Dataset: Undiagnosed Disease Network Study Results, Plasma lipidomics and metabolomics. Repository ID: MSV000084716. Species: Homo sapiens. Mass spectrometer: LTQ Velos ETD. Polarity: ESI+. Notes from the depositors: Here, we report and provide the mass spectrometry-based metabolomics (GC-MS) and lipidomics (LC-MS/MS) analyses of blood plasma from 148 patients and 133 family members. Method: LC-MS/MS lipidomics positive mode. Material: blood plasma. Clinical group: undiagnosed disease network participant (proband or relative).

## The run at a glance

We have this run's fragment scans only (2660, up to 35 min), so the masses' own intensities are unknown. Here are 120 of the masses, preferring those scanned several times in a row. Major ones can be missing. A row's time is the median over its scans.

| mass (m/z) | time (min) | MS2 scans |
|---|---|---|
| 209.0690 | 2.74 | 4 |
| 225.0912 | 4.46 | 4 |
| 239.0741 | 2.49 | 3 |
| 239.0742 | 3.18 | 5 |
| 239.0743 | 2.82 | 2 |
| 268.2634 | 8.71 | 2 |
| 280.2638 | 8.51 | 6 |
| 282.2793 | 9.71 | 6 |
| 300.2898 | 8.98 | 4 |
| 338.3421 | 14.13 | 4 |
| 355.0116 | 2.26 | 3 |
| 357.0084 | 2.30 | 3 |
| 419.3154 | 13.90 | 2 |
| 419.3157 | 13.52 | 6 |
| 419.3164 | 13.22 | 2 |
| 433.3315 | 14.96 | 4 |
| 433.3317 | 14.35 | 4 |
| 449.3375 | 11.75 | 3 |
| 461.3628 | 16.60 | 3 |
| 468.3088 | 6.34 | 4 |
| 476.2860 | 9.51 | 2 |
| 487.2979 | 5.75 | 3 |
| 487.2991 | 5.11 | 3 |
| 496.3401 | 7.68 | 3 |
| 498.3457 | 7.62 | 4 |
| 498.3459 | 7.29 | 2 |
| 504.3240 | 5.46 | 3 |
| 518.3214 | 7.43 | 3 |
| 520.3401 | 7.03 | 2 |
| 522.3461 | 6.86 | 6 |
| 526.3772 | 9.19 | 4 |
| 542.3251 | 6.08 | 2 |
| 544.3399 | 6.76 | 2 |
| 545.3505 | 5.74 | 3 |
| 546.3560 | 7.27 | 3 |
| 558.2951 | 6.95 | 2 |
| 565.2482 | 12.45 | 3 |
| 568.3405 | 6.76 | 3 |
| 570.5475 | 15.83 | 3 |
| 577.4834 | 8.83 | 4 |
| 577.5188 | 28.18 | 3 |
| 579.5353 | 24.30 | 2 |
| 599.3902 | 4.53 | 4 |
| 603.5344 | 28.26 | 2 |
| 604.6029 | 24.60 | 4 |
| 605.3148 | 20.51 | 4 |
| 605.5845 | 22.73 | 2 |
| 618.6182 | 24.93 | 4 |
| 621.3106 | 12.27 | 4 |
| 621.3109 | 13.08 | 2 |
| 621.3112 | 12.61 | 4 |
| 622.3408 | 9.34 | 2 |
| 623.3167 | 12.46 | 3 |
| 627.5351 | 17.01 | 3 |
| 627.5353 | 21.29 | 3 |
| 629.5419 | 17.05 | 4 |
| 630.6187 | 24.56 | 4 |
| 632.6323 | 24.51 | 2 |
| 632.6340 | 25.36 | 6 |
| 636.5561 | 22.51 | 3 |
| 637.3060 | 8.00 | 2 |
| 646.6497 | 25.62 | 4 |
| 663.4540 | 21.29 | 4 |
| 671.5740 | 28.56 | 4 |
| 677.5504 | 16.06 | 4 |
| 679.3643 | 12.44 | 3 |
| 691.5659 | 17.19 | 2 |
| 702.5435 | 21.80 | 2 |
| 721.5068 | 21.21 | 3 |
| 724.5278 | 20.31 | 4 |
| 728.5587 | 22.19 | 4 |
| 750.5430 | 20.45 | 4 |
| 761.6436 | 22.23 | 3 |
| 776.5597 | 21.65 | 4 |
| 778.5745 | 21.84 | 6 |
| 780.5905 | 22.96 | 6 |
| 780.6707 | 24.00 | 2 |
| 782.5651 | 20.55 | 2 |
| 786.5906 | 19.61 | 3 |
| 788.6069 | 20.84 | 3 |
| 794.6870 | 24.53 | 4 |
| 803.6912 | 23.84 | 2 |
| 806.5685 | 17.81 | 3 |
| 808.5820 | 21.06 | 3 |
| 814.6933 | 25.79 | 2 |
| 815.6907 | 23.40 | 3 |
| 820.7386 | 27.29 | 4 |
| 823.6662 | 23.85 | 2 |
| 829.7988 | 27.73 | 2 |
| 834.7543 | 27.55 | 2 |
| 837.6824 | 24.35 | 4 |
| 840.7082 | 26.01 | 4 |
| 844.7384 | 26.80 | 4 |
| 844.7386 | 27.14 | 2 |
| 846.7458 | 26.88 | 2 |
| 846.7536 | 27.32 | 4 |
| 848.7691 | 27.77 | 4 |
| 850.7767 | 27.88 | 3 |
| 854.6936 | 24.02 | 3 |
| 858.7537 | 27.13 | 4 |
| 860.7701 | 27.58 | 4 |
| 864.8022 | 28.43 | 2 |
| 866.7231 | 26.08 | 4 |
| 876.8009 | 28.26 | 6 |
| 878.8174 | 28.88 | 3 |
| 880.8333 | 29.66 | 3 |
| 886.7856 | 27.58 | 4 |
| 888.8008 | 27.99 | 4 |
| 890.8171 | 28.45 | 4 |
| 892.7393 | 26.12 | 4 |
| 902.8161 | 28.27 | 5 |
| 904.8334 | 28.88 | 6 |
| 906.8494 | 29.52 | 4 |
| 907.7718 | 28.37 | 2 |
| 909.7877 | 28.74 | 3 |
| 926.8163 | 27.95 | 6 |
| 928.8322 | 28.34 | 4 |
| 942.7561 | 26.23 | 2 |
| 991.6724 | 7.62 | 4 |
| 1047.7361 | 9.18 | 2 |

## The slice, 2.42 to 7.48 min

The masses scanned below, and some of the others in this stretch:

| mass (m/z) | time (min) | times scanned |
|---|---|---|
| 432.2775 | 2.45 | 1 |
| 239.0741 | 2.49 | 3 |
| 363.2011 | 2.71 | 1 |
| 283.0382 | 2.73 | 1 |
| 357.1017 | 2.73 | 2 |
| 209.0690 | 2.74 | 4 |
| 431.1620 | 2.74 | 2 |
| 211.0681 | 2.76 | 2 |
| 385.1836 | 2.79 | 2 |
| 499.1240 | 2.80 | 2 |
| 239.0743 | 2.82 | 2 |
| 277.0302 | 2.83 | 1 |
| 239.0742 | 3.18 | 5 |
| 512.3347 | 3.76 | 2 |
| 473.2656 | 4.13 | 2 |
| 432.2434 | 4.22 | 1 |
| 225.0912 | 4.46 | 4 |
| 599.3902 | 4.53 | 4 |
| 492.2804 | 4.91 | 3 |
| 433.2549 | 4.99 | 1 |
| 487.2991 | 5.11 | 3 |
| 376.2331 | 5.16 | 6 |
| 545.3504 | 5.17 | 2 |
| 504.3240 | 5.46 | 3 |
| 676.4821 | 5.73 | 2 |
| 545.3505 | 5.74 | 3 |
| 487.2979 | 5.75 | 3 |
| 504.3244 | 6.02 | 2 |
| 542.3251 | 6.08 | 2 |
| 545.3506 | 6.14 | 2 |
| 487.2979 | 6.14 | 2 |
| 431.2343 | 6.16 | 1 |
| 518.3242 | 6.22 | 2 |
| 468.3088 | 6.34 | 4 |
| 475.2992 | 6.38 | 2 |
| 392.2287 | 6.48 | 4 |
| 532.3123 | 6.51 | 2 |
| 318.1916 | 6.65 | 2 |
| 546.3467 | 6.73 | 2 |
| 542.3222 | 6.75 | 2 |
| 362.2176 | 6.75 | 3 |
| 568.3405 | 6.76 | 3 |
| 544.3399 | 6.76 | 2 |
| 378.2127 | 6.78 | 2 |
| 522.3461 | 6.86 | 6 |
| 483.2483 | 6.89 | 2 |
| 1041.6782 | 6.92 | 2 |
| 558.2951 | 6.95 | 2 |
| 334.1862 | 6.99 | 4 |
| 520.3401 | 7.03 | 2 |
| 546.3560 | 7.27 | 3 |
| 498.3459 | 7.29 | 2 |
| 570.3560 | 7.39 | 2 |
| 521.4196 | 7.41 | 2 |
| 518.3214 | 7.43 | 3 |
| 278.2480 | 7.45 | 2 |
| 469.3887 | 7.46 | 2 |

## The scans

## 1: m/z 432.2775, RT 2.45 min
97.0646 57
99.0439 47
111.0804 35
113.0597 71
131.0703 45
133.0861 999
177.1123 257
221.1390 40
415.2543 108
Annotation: The ion is best explained as C22H42NO5S+.
Annotated peaks: 131.0703 C6H11O3+ | 113.0597 C6H9O2+ | 99.0439 C5H7O2+ | 97.0646 C6H9O+

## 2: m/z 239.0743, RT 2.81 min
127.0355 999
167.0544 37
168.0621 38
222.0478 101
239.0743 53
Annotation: [M+H]+ of Rufinamide (C10H8F2N4O); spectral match. n1(Cc2c(F)cccc2F)cc(C(N)=O)nn1.
Annotated peaks: 239.0743 C10H9F2N4O+ precursor | 222.0478 C10H6F2N3O+ (loss of NH3) | 168.0621 C9H8F2N+ (loss of CHN3O) | 127.0355 C7H5F2+ from *Cc1c(F)cccc1F

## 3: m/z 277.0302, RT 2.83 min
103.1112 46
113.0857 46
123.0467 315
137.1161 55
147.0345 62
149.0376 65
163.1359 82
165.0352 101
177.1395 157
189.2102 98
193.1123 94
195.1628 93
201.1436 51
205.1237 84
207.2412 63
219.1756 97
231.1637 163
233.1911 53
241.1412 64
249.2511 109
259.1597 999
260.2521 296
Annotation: Appears at about the same time as scan 2, and the two masses fit one molecule, C10H8F2N4O, as [M+H]+ there and [M+K]+ here. That would make the ion C10H8F2KN4O+.

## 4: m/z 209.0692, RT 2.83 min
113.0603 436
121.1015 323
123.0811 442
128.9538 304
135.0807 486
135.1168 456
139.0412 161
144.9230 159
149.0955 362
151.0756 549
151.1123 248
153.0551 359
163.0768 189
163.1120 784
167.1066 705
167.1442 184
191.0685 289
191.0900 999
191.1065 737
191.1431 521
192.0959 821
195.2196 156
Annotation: Fragments with one fitting formula: 153.0551 C8H9O3+, 135.0807 C9H11O+, 113.0603 C6H9O2+. Formula: undetermined. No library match.

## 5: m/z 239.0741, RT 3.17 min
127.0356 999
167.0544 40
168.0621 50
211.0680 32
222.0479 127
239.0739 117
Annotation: Level 2: Rufinamide | C10H8F2N4O | [M+H]+ | c1ccc(F)c(Cn2cc(C(N)=O)nn2)c1F.
Annotated peaks: 239.0739 C10H9F2N4O+ precursor | 222.0479 C10H6F2N3O+ (loss of NH3) | 168.0621 C9H8F2N+ (loss of CHN3O) | 127.0356 C7H5F2+ from *Cc1c(F)cccc1F

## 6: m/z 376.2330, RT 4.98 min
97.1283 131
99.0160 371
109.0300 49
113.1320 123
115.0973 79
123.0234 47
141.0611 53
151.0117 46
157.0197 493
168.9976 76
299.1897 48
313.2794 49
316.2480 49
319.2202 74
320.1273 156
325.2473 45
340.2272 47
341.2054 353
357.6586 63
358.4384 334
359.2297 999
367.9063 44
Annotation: Best ion formula, uncertain: C18H34NO7+. A better scan would help confirm this.

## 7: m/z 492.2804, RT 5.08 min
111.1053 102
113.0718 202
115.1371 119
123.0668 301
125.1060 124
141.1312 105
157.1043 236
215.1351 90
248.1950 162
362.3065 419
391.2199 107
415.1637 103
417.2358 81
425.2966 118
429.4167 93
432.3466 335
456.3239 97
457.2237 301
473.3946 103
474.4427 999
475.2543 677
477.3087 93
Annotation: Ion formula C23H42NO10+; adduct and structure open. A better scan would help confirm this.

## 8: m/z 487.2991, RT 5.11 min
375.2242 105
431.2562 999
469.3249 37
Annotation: Ion formula C29H44O4P+; adduct and structure open. A better scan would help confirm this. Much of the strong signal is not assigned to this ion.

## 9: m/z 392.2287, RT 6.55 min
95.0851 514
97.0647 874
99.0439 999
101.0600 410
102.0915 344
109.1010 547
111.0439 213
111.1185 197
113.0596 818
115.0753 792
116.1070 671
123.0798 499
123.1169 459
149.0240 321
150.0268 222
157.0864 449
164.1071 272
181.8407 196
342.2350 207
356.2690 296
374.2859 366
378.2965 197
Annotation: Best ion formula, uncertain: C18H34NO8+. A better scan would help confirm this. (p = 0.75).
Annotated peaks: 164.1071 C10H14NO+ | 157.0864 C8H13O3+ | 149.0240 C8H5O3+ | 123.1169 C9H15+ | 123.0798 C8H11O+ | 115.0753 C6H11O2+ | 113.0596 C6H9O2+ | 111.0439 C6H7O2+ | 109.1010 C8H13+ | 101.0600 C5H9O2+ | 99.0439 C5H7O2+ | 97.0647 C6H9O+ | 95.0851 C7H11+

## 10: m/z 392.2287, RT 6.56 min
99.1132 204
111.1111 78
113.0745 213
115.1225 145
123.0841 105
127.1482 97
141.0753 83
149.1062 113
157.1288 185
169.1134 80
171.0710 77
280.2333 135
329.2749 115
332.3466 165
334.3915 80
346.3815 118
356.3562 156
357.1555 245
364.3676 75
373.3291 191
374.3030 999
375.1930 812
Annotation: Best ion formula, uncertain: C18H34NO8+. A better scan would help confirm this.

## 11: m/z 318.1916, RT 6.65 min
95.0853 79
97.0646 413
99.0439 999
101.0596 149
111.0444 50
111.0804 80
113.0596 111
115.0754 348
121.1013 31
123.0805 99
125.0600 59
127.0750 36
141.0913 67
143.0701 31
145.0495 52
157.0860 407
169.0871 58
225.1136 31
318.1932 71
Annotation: Likely formula C15H24O6 ([M+NH4]+, ion C15H28NO6+). (p = 0.87).
Annotated peaks: 318.1932 C15H28NO6+ precursor | 169.0871 C9H13O3+ (loss of C6H15NO3) | 157.0860 C8H13O3+ (loss of C7H15NO3) | 145.0495 C6H9O4+ (loss of C9H19NO2) | 141.0913 C8H13O2+ (loss of C7H15NO4) | 125.0600 C7H9O2+ (loss of C8H19NO4) | 123.0805 C8H11O+ (loss of C7H17NO5) | 115.0754 C6H11O2+ | 113.0596 C6H9O2+ | 111.0804 C7H11O+ | 111.0444 C6H7O2+ | 101.0596 C5H9O2+ | 99.0439 C5H7O2+ | 97.0646 C6H9O+ | 95.0853 C7H11+
Structure candidates for C15H24O6 [M+NH4]+, most likely first: 11% CC=COC1C(C2COC(C)(C)O2)OC2OC(C)(C)OC21 | 89% other

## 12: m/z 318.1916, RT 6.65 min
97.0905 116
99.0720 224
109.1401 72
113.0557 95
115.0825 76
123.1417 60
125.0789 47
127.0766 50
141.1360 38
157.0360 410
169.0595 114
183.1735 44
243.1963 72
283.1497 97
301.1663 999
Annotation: Ion formula C15H28NO6+; adduct and structure open. A better scan would help confirm this.

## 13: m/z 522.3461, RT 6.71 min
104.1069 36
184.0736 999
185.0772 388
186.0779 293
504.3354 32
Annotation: A weak lead: LPC 18:2, C26H50NO7P, [M+H]+. The selected precursor is its M+2 isotope peak. (p = 0.64)

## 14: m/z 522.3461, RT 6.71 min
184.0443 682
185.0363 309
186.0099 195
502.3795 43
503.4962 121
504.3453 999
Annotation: Best ion formula, uncertain: C26H51NO7P+. The selected precursor is its M+2 isotope peak. (p = 0.69)

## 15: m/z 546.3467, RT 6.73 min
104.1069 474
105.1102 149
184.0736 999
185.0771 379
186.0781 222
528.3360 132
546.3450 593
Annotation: Best ion formula, uncertain: C28H51NO7P+. The selected precursor is its M+2 isotope peak. (p = 0.53)

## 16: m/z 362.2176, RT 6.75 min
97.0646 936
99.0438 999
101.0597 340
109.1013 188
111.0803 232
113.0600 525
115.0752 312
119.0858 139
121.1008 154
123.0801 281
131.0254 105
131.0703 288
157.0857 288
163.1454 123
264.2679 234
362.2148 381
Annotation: Likely formula C17H28O7 ([M+NH4]+, ion C17H32NO7+). (p = 0.79).
Annotated peaks: 362.2148 C17H32NO7+ precursor | 157.0857 C8H13O3+ | 131.0703 C6H11O3+ | 123.0801 C8H11O+ | 121.1008 C9H13+ | 119.0858 C9H11+ | 115.0752 C6H11O2+ | 113.0600 C6H9O2+ | 111.0803 C7H11O+ | 109.1013 C8H13+ | 101.0597 C5H9O2+ | 99.0438 C5H7O2+ | 97.0646 C6H9O+

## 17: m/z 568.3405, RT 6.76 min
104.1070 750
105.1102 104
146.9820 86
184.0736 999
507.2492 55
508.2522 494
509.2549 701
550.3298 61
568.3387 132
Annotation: A weak lead: LPC 22:6, C30H50NO7P, [M+H]+. (p = 0.56).
Annotated peaks: 568.3387 C30H51NO7P+ precursor | 550.3298 C30H49NO6P+ (loss of H2O) | 184.0736 C5H15NO4P+ | 104.1070 C5H14NO+

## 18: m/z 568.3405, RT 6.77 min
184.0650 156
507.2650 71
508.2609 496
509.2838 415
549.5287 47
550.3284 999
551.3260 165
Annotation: A weak lead: LPC 22:6, C30H50NO7P, [M+H]+. A better scan would help confirm this. (p = 0.52).
Annotated peaks: 550.3284 C30H49NO6P+ (loss of H2O) | 508.2609 C27H41O7P+•

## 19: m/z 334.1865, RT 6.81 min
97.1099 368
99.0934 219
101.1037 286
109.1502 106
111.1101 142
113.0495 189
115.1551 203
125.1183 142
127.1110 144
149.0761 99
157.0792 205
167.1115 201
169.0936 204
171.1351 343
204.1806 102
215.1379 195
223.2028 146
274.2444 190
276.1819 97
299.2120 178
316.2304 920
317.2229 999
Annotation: Ion formula C15H28NO7+; adduct and structure open. A better scan would help confirm this.

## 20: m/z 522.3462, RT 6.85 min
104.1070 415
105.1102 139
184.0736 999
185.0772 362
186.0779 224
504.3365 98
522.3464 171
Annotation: A weak lead: LPC 18:2, C26H50NO7P, [M+H]+. The selected precursor is its M+2 isotope peak. (p = 0.62)

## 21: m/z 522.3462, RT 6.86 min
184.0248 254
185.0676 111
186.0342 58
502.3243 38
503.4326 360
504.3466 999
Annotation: Best ion formula, uncertain: C26H51NO7P+. The selected precursor is its M+2 isotope peak.

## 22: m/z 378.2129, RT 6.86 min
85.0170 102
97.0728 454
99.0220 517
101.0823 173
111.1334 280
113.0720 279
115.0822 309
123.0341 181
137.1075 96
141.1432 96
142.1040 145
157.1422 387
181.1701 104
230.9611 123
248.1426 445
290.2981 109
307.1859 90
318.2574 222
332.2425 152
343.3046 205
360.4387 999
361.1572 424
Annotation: Best ion formula, uncertain: C17H32NO8+. A better scan would help confirm this.

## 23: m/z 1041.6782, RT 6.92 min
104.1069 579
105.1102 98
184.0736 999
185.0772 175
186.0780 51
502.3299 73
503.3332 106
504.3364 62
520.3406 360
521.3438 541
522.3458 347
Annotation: Best ion formula, uncertain: C52H101N2O14P2+. The selected precursor is its M+2 isotope peak. (p = 0.76)

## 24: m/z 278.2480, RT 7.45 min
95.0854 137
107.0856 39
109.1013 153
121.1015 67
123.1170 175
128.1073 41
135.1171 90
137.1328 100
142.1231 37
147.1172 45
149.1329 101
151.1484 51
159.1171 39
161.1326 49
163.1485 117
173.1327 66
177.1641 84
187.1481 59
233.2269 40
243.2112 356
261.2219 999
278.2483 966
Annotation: Ion formula C18H32NO+; adduct and structure open. (p = 0.98).
Annotated peaks: 278.2483 C18H32NO+ precursor | 261.2219 C18H29O+ (loss of NH3) | 243.2112 C18H27+ (loss of H2O + NH3) | 177.1641 C13H21+ (loss of C5H11NO) | 163.1485 C12H19+ (loss of C6H13NO) | 161.1326 C12H17+ (loss of C6H15NO) | 151.1484 C11H19+ (loss of C7H13NO) | 149.1329 C11H17+ (loss of C7H15NO) | 147.1172 C11H15+ (loss of C7H17NO) | 137.1328 C10H17+ (loss of C8H15NO) | 135.1171 C10H15+ (loss of C8H17NO) | 128.1073 C7H14NO+ (loss of C11H18) | 123.1170 C9H15+ (loss of C9H17NO) | 121.1015 C9H13+ (loss of C9H19NO) | 109.1013 C8H13+ (loss of C10H19NO) | 95.0854 C7H11+ (loss of C11H21NO)

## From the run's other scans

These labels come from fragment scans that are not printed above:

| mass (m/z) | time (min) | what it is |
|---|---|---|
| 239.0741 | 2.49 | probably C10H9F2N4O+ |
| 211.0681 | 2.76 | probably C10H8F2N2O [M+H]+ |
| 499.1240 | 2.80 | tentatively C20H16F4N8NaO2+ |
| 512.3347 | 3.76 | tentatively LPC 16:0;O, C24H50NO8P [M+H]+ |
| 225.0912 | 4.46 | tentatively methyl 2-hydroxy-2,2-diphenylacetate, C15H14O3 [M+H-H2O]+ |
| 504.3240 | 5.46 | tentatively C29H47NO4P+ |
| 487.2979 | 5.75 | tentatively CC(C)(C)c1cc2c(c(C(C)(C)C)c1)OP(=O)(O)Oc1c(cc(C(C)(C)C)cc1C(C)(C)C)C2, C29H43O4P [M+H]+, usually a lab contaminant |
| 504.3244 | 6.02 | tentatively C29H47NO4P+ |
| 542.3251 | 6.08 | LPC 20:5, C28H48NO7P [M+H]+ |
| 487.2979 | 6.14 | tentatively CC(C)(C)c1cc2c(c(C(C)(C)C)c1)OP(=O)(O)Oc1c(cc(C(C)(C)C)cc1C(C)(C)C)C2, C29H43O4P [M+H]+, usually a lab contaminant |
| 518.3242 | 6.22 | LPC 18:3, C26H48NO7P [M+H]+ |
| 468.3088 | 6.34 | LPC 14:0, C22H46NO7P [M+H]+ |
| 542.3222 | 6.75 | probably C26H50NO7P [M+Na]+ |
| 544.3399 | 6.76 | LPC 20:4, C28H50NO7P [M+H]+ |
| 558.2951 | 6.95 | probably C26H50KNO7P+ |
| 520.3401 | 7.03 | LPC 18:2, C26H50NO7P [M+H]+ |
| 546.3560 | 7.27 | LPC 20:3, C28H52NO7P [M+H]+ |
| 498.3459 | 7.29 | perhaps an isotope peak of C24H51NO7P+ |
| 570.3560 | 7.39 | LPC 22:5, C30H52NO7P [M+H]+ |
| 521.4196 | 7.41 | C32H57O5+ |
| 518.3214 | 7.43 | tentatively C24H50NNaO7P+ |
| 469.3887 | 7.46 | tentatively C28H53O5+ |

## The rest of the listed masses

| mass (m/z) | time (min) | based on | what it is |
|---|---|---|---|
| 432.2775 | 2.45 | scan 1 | C22H42NO5S+ |
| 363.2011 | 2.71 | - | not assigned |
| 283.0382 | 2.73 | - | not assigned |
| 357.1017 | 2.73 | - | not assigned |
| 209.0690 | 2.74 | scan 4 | not assigned |
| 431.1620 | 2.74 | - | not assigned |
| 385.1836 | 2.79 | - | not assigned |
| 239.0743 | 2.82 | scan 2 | putatively Rufinamide, C10H8F2N4O [M+H]+ |
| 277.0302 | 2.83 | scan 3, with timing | probably [M+K]+ of the molecule that gives 239.0743 (putatively Rufinamide) |
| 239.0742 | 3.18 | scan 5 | putatively Rufinamide, C10H8F2N4O [M+H]+ |
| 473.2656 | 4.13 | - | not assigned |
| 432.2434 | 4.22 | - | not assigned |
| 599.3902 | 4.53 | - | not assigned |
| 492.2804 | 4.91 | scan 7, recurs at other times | probably C23H42NO10+ (perhaps background, or a peak's tail) |
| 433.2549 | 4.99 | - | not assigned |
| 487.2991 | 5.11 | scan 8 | probably C29H44O4P+ (the spectrum may be mixed) |
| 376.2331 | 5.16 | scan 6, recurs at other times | tentatively C18H34NO7+ (perhaps background, or a peak's tail) |
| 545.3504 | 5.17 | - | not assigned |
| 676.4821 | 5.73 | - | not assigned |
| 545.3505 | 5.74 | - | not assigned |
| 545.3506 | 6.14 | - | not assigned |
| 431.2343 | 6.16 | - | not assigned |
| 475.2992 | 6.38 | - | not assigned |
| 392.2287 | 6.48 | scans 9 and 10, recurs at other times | tentatively C18H34NO8+ (perhaps background, or a peak's tail) |
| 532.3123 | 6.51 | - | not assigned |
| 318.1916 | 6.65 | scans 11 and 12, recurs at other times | probably C15H24O6 [M+NH4]+ (perhaps background, or a peak's tail) |
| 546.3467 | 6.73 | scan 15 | perhaps an isotope peak of C28H51NO7P+ |
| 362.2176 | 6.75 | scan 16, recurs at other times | probably C17H28O7 [M+NH4]+ (perhaps background, or a peak's tail) |
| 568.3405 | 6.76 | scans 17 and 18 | tentatively LPC 22:6, C30H50NO7P [M+H]+ |
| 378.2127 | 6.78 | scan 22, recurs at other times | tentatively C17H32NO8+ (perhaps background, or a peak's tail) |
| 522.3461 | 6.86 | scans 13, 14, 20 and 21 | perhaps an isotope peak of C26H51NO7P+ |
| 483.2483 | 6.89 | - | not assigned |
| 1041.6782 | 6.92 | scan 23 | perhaps an isotope peak of C52H101N2O14P2+ |
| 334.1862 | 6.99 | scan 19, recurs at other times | probably C15H28NO7+ (perhaps background, or a peak's tail) |
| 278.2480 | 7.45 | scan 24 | C18H32NO+ |

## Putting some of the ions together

- At 2.82 min, 2 masses probably come from one molecule, putatively Rufinamide (C10H8F2N4O): 239.0743 [M+H]+ and 277.0302 [M+K]+.